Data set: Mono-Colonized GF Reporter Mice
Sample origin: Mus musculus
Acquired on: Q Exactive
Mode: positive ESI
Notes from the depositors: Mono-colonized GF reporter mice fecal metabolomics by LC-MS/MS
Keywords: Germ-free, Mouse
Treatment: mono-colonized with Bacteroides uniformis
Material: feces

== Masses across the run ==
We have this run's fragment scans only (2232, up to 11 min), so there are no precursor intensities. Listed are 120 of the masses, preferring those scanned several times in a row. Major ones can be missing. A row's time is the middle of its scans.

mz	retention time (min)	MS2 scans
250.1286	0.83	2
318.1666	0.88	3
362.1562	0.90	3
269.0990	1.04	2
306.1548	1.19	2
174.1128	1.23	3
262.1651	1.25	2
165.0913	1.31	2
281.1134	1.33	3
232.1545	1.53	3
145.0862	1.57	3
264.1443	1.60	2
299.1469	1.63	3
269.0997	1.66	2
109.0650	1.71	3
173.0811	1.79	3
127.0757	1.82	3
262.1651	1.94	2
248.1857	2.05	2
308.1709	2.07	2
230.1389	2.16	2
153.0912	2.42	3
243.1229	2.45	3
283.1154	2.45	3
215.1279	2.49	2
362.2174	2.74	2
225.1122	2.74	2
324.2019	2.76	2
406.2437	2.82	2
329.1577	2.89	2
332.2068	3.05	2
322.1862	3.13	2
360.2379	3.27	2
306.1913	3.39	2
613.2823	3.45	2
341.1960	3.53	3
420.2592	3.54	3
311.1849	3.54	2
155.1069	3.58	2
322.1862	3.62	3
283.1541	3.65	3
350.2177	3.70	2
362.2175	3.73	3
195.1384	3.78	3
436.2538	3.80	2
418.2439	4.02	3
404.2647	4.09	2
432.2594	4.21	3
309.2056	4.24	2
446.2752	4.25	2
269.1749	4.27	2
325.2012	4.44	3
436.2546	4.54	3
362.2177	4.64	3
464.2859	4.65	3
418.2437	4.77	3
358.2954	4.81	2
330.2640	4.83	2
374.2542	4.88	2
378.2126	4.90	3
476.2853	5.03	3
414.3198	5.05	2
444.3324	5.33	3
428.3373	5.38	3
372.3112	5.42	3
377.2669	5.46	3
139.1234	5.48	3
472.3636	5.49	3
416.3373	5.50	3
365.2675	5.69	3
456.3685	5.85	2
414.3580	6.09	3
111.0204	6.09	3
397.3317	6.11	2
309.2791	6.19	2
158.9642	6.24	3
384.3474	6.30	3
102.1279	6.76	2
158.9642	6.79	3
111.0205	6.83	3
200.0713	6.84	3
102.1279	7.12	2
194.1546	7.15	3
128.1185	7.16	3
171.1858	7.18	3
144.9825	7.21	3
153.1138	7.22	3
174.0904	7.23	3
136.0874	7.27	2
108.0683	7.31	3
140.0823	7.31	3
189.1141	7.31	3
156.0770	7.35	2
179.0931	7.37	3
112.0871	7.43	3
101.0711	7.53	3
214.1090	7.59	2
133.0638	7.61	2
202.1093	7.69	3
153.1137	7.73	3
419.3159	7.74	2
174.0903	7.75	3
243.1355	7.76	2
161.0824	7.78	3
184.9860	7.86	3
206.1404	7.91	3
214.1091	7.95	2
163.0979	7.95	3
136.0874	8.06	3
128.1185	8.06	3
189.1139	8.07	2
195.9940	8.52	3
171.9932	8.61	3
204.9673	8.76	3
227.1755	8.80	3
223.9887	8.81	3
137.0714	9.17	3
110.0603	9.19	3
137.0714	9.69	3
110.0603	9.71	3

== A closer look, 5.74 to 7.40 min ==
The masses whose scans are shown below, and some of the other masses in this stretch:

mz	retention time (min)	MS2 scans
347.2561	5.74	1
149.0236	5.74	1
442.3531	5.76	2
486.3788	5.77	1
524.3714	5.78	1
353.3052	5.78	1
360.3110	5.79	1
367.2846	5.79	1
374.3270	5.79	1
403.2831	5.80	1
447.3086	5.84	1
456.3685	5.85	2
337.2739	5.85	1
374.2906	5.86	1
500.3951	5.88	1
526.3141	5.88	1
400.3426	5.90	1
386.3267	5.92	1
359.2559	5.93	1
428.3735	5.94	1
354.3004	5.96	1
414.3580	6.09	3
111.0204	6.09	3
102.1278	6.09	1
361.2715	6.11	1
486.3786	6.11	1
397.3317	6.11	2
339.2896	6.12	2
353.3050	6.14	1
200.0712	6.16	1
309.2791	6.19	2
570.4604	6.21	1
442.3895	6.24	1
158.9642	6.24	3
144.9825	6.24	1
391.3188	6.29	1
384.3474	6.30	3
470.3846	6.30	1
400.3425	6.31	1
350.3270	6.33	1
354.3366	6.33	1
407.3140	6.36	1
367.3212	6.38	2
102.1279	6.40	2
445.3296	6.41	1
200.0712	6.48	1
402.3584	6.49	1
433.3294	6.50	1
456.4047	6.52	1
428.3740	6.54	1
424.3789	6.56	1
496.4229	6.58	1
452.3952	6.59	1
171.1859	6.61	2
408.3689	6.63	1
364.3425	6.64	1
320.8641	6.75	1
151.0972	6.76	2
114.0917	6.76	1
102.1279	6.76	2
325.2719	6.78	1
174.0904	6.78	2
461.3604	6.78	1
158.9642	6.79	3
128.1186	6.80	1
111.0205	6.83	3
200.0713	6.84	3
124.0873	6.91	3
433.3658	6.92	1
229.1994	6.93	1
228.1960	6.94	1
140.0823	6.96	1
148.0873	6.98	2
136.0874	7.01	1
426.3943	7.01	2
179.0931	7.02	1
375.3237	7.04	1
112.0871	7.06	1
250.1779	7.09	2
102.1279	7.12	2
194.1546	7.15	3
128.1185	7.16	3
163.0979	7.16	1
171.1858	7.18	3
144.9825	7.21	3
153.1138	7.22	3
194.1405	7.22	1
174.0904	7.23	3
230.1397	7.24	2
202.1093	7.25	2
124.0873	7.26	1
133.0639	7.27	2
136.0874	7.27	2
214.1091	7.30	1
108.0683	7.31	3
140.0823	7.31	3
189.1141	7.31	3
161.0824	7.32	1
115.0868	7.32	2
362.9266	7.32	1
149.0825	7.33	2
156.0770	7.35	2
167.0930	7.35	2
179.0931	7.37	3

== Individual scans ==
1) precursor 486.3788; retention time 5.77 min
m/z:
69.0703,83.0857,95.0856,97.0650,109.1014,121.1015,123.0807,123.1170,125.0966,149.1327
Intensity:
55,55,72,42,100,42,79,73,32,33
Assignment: C27H52NO6+; most likely C27H48O6 as [M+NH4]+. No structure assigned. Estimated probability 0.90.

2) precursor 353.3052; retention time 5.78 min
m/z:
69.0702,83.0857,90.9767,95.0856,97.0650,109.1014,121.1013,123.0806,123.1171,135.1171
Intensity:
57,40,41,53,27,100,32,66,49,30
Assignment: C22H41O3+; most likely C22H40O3 as [M+H]+. No structure assigned. Estimated probability 0.75.

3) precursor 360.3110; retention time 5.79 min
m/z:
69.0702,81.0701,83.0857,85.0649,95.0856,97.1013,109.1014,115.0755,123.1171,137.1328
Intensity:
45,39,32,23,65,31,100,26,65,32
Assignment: C20H42NO4+; most likely C20H38O4 as [M+NH4]+. No structure assigned. Estimated probability 0.97.

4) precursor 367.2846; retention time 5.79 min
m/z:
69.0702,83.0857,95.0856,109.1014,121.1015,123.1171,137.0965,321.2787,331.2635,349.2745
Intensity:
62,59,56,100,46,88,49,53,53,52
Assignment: Level 3: related to the [M+H-2H2O]+ ion of bempedoic acid, CC(C)(CCCCCC(O)CCCCCC(C)(C)C(=O)O)C(=O)O, with +C3H6O (+58.0419 Da). Ion formula C22H39O4+. The link is tentative.

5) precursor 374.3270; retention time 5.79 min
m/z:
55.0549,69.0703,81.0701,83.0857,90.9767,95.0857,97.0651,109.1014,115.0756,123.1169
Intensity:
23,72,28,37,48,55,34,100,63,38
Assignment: C21H44NO4+; most likely C21H40O4 as [M+NH4]+. No structure assigned. Estimated probability 0.99.

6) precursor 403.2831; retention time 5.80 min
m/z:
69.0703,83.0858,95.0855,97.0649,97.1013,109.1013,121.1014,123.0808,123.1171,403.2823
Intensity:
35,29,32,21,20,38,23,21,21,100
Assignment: Ion formula probably C23H40NaO4+. Estimated probability 0.75.

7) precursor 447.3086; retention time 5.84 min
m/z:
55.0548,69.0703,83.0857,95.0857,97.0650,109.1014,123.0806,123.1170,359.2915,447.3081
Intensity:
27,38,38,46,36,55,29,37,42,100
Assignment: C25H44NaO5+; most likely C25H44O5 as [M+Na]+. No structure assigned. Another ion of the same compound would help confirm this. Estimated probability 0.88.

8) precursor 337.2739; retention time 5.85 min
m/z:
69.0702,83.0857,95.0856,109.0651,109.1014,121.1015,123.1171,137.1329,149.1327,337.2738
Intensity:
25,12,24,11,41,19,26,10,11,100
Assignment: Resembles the [M+H-H2O]+ spectrum of MG 16:1 (m/z 311.2581); the precursor differs by +C2H2. That gives C21H37O3+. The scaffold is a hypothesis.

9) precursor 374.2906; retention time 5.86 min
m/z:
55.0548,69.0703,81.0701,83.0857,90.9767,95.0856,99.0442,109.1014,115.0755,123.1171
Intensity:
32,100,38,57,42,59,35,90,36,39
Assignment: C20H40NO5+; most likely C20H36O5 as [M+NH4]+. No structure assigned. Estimated probability 0.89.

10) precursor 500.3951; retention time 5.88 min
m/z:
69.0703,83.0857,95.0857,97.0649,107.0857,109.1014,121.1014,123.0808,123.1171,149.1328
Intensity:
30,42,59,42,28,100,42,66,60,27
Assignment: Ion formula probably C28H54NO6+. This spectrum alone may not be enough to confirm it. Estimated probability 0.67.

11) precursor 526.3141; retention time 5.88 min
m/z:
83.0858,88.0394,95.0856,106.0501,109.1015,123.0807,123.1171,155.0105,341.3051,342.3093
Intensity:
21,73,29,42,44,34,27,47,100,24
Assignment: Probably LPS 18:0, C24H48NO9P, as [M+H]+. Estimated probability 0.75.

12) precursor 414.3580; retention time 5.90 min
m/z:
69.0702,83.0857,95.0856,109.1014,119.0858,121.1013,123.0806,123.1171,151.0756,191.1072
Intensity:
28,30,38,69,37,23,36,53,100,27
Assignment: Composition C24H48NO4+; not identified further. This scan alone may not settle the call. Estimated probability 0.91.

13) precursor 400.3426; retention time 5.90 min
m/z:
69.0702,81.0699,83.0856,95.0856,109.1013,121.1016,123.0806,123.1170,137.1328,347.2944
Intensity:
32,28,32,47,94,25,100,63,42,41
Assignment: Composition C23H46NO4+; not identified further. Estimated probability 1.00.

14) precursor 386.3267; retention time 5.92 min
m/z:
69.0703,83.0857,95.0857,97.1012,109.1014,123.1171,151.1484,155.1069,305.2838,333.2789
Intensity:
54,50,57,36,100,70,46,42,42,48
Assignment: C22H44NO4+; most likely C22H40O4 as [M+NH4]+. No structure assigned. Estimated probability 0.89.

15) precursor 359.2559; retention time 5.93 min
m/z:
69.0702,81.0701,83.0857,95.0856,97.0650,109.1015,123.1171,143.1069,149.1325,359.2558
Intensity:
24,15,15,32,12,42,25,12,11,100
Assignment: Ion formula probably C21H36NaO3+. Another ion of the same compound would help confirm this. Estimated probability 0.55.

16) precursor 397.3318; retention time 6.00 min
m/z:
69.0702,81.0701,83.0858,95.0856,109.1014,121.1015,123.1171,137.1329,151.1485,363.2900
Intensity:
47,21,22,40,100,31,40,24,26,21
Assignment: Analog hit: FA 22:1 | [M+H]+ | delta +58.0055 | +C2H2O2. So [M+H]+ of C24H44O4. Treat the relationship as a lead only.

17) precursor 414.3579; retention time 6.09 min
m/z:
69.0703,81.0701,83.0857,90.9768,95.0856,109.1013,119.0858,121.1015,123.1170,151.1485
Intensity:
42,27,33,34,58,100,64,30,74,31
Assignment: Appears at about the same time as scan 16, and together they fit one molecule, C24H44O4, as [M+H]+ there and [M+NH4]+ here. So this ion is probably C24H48NO4+.

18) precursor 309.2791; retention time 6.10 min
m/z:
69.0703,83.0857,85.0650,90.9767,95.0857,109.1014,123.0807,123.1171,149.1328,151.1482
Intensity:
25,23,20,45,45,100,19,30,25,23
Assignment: Composition C20H37O2+; not identified further. Estimated probability 1.00.

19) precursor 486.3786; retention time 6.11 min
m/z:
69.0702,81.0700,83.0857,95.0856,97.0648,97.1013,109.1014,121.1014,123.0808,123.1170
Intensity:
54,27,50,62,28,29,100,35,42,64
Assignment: C27H52NO6+; most likely C27H48O6 as [M+NH4]+. No structure assigned. Estimated probability 0.85.

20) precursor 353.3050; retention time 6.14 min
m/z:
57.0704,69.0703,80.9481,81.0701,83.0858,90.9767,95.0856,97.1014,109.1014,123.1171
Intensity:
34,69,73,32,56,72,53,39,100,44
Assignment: C22H41O3+; most likely C22H40O3 as [M+H]+. No structure assigned. Estimated probability 0.82.
Ranked candidates for C22H40O3 [M+H]+:
- CC(=O)OCCC(C)CCC1C(C)(O)CCC2C(C)(C)CCCC21C: 6%
- CC(=O)OCCC(C)CCC1(C)C(C)CCC2(C)C1CCCC2(C)O: 4%
- other: 90%

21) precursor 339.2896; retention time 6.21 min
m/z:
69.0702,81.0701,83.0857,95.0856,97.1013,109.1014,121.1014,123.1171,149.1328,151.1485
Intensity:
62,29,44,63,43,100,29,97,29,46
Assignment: Composition C21H39O3+; not identified further. Estimated probability 0.99.

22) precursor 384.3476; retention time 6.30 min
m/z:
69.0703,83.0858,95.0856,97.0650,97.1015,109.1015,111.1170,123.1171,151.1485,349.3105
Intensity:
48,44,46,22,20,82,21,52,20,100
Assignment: C23H46NO3+; most likely C23H42O3 as [M+NH4]+. No structure assigned. Estimated probability 0.96.

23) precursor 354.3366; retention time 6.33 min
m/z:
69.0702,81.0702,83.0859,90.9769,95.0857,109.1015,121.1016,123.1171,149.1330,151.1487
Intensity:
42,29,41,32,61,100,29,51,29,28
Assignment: Ion formula probably C22H44NO2+. Estimated probability 0.81.

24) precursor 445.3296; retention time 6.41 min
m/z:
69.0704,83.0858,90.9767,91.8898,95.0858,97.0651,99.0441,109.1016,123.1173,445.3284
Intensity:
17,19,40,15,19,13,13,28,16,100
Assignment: Low-mass fragments fit 123.1173 C9H15+, 109.1016 C8H13+, 95.0858 C7H11+, 83.0858 C6H11+, 69.0704 C5H9+. Formula: undetermined. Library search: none.

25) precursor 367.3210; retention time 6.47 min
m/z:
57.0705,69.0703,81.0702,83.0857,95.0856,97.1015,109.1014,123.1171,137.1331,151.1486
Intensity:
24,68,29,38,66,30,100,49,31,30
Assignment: C23H43O3+; most likely C23H42O3 as [M+H]+. No structure assigned. Estimated probability 0.85.

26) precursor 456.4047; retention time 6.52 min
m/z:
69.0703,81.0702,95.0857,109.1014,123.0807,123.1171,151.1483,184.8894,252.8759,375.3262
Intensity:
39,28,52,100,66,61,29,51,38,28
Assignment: C27H54NO4+; most likely C27H50O4 as [M+NH4]+. No structure assigned. Estimated probability 0.90.

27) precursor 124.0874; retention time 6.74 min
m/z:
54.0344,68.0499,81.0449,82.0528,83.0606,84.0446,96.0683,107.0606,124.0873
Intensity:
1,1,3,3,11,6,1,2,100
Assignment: Composition C6H10N3+; not identified further. Estimated probability 1.00.

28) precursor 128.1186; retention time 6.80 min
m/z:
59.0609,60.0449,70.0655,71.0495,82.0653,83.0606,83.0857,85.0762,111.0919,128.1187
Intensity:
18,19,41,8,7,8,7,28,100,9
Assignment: Composition C6H14N3+; not identified further. Estimated probability 1.00.
Ranked candidates for C6H13N3 [M+H]+:
- 2-(2-methyl-4,5-dihydroimidazol-1-yl)ethanamine, CC1=NCCN1CCN: 10%
- other: 90%

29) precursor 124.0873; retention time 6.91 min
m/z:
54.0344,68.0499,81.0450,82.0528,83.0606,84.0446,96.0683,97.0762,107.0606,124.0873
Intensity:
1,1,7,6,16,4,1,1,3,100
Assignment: Composition C6H10N3+; not identified further. Estimated probability 1.00.

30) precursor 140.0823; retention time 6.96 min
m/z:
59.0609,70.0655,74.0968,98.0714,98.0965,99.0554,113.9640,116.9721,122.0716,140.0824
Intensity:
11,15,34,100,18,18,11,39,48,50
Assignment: C6H10N3O+; most likely C6H9N3O as [M+H]+. No structure assigned. Estimated probability 0.91.

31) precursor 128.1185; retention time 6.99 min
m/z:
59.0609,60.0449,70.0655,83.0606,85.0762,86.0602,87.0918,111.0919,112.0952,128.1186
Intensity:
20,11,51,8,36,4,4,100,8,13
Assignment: Composition C6H14N3+; not identified further. Estimated probability 1.00.
Ranked candidates for C6H13N3 [M+H]+:
- 2-(2-methyl-4,5-dihydroimidazol-1-yl)ethanamine, CC1=NCCN1CCN: 10%
- other: 90%

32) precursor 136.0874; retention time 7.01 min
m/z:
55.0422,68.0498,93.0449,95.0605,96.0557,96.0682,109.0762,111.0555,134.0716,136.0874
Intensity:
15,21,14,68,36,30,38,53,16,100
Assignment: Composition C7H10N3+; not identified further. Estimated probability 0.94.

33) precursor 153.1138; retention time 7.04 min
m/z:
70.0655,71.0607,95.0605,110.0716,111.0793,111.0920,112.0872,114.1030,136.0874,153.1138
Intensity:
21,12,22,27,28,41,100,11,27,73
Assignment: Composition C7H13N4+; not identified further. Estimated probability 1.00.

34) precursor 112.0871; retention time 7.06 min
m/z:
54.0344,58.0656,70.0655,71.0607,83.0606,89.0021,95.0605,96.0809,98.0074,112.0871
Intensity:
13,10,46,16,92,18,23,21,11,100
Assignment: Composition C5H10N3+; not identified further. Estimated probability 1.00.

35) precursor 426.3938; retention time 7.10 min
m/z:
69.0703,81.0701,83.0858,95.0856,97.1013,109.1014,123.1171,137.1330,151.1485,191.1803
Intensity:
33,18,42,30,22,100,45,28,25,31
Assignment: C26H52NO3+; most likely C26H48O3 as [M+NH4]+. No structure assigned. Estimated probability 0.92.

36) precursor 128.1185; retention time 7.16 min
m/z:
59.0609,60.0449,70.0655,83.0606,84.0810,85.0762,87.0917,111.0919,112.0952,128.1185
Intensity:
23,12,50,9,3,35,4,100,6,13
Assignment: Composition C6H14N3+; not identified further. Estimated probability 1.00.
Ranked candidates for C6H13N3 [M+H]+:
- 2-(2-methyl-4,5-dihydroimidazol-1-yl)ethanamine, CC1=NCCN1CCN: 10%
- other: 90%

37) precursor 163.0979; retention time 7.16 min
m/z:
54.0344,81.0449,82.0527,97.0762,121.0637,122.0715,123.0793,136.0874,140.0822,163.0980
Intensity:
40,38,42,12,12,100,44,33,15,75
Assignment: Composition C8H11N4+; not identified further. Estimated probability 1.00.

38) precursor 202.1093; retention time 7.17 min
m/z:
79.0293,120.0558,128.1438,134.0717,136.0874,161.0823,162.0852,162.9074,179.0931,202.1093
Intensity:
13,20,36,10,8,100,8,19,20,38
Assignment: Composition C10H12N5+; not identified further. Estimated probability 0.98.

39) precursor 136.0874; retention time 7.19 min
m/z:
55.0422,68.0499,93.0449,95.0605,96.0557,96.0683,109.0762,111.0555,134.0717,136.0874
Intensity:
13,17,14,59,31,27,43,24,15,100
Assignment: Composition C7H10N3+; not identified further. Estimated probability 0.94.

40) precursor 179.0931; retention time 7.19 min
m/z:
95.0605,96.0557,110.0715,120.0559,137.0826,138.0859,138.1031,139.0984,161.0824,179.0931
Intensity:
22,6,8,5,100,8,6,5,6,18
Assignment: Composition C8H11N4O+; not identified further. Estimated probability 0.96.

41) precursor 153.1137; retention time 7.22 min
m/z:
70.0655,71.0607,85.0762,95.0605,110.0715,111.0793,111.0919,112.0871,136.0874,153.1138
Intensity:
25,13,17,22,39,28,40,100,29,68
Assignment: Composition C7H13N4+; not identified further. Estimated probability 1.00.

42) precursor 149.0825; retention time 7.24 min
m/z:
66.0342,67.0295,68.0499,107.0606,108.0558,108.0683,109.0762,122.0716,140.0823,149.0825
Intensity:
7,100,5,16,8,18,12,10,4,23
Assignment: Composition C7H9N4+; not identified further. Estimated probability 1.00.

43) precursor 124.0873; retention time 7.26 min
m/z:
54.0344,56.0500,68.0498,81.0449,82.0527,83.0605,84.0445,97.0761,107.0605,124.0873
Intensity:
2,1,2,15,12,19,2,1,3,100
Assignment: Composition C6H10N3+; not identified further. Estimated probability 1.00.

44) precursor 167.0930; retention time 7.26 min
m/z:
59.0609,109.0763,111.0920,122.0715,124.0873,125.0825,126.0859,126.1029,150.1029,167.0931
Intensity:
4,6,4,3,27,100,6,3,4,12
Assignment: C7H11N4O+; most likely C7H10N4O as [M+H]+. No structure assigned. Estimated probability 0.95. Likely class: Organonitrogen compounds.
Ranked candidates for C7H10N4O [M+H]+:
- CC(=O)Nc1nc(C)nc(C)n1 (in silico): 6%
- CC(=O)Nc1nnc(C)c(C)n1 (in silico): 5%
- N-[6-(methylamino)pyrimidin-4-yl]acetamide, CNc1cc(NC(C)=O)ncn1: 4%
- other: 85%

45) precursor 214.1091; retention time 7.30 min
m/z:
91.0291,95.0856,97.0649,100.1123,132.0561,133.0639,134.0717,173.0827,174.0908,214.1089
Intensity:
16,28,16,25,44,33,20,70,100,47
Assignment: Ion formula probably C11H12N5+. Estimated probability 0.57.

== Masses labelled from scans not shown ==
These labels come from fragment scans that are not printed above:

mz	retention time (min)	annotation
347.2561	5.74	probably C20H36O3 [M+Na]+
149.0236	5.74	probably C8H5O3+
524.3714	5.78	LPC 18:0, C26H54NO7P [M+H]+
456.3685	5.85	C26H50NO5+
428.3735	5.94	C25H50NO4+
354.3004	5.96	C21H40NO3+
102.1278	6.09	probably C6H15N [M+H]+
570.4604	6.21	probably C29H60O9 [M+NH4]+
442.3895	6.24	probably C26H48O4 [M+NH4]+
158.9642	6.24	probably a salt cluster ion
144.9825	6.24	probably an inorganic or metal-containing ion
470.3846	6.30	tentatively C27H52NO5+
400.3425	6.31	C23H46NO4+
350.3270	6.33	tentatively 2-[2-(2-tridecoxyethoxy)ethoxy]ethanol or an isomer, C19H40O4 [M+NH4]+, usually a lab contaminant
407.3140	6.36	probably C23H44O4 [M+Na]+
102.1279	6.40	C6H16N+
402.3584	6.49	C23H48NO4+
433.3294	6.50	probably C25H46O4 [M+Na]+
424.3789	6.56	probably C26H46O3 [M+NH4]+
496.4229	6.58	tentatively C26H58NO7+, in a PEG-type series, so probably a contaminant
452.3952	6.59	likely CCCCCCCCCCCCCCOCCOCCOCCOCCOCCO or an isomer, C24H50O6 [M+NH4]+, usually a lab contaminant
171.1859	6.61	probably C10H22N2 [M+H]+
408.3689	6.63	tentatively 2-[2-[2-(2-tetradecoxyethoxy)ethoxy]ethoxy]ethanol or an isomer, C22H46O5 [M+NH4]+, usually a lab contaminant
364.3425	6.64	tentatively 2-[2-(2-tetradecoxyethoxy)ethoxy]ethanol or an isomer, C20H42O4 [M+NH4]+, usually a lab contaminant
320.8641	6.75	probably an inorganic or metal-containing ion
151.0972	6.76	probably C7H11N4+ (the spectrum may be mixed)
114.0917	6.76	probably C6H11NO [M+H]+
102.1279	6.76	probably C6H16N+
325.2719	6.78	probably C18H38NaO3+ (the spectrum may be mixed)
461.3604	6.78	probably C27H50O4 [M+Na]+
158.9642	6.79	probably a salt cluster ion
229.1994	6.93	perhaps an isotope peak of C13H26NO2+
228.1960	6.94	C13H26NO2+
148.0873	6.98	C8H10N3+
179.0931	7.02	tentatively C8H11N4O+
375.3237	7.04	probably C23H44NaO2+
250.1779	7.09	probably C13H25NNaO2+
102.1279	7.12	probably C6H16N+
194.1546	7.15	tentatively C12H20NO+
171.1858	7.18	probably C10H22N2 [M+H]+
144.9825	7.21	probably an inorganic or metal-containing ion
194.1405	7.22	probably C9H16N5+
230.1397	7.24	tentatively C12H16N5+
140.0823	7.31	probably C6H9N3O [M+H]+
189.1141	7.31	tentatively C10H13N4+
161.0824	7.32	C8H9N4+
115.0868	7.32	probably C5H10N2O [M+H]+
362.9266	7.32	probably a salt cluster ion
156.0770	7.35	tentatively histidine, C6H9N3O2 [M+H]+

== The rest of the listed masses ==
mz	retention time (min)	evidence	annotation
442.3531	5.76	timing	probably [M+NH4]+ of the molecule that gives 447.3086 (C25H44O5)
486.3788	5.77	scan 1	probably C27H48O6 [M+NH4]+
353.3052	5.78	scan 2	probably C22H40O3 [M+H]+
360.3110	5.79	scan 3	probably C20H38O4 [M+NH4]+
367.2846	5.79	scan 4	C22H39O4+
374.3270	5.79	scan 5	probably C21H40O4 [M+NH4]+
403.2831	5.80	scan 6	tentatively C23H40NaO4+
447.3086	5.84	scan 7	probably C25H44O5 [M+Na]+
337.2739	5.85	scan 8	C21H37O3+
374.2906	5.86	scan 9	probably C20H36O5 [M+NH4]+
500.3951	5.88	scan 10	tentatively C28H54NO6+
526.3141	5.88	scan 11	likely LPS 18:0, C24H48NO9P [M+H]+
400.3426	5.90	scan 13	C23H46NO4+
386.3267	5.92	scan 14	probably C22H40O4 [M+NH4]+
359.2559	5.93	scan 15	tentatively C21H36NaO3+
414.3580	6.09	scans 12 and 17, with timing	probably [M+NH4]+ of the molecule that gives 397.3317 (C24H44O4)
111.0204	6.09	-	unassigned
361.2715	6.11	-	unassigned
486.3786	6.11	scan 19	probably C27H48O6 [M+NH4]+
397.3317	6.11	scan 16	probably C24H44O4 [M+H]+
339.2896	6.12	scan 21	C21H39O3+
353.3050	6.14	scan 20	probably C22H40O3 [M+H]+
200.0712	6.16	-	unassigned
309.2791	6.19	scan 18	C20H37O2+
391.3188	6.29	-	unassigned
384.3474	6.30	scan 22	probably C23H42O3 [M+NH4]+
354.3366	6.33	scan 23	tentatively C22H44NO2+
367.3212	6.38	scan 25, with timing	probably [M+H-H2O]+ of the molecule that gives 407.3140 (C23H44O4)
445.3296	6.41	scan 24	unassigned
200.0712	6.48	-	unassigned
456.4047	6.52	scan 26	probably C27H50O4 [M+NH4]+
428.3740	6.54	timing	probably [M+NH4]+ of the molecule that gives 433.3294 (C25H46O4)
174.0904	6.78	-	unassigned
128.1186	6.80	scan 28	C6H14N3+
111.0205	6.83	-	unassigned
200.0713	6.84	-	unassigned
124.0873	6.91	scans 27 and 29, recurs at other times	C6H10N3+ (perhaps background, or a peak's tail)
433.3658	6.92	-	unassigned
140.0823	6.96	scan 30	probably C6H9N3O [M+H]+
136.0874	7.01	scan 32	C7H10N3+
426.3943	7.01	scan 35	probably C26H48O3 [M+NH4]+
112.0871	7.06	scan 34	C5H10N3+
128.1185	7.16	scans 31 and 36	C6H14N3+
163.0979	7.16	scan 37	C8H11N4+
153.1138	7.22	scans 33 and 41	C7H13N4+
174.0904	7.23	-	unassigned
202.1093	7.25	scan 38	C10H12N5+
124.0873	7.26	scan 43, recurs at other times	C6H10N3+ (perhaps background, or a peak's tail)
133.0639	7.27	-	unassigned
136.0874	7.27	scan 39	C7H10N3+
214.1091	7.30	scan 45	tentatively C11H12N5+
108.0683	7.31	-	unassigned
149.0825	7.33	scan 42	C7H9N4+
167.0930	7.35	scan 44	probably C7H10N4O [M+H]+
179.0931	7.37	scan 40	C8H11N4O+

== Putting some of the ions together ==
- At 5.84 min, 2 masses probably come from one molecule, C25H44O5: 447.3086 [M+Na]+ and 442.3531 [M+NH4]+.
- At 6.11 min, 2 masses probably come from one molecule, C24H44O4: 397.3317 [M+H]+ and 414.3580 [M+NH4]+.
- At 6.36 min, 2 masses probably come from one molecule, C23H44O4: 407.3140 [M+Na]+ and 367.3212 [M+H-H2O]+.
- At 6.50 min, 2 masses probably come from one molecule, C25H46O4: 433.3294 [M+Na]+ and 428.3740 [M+NH4]+.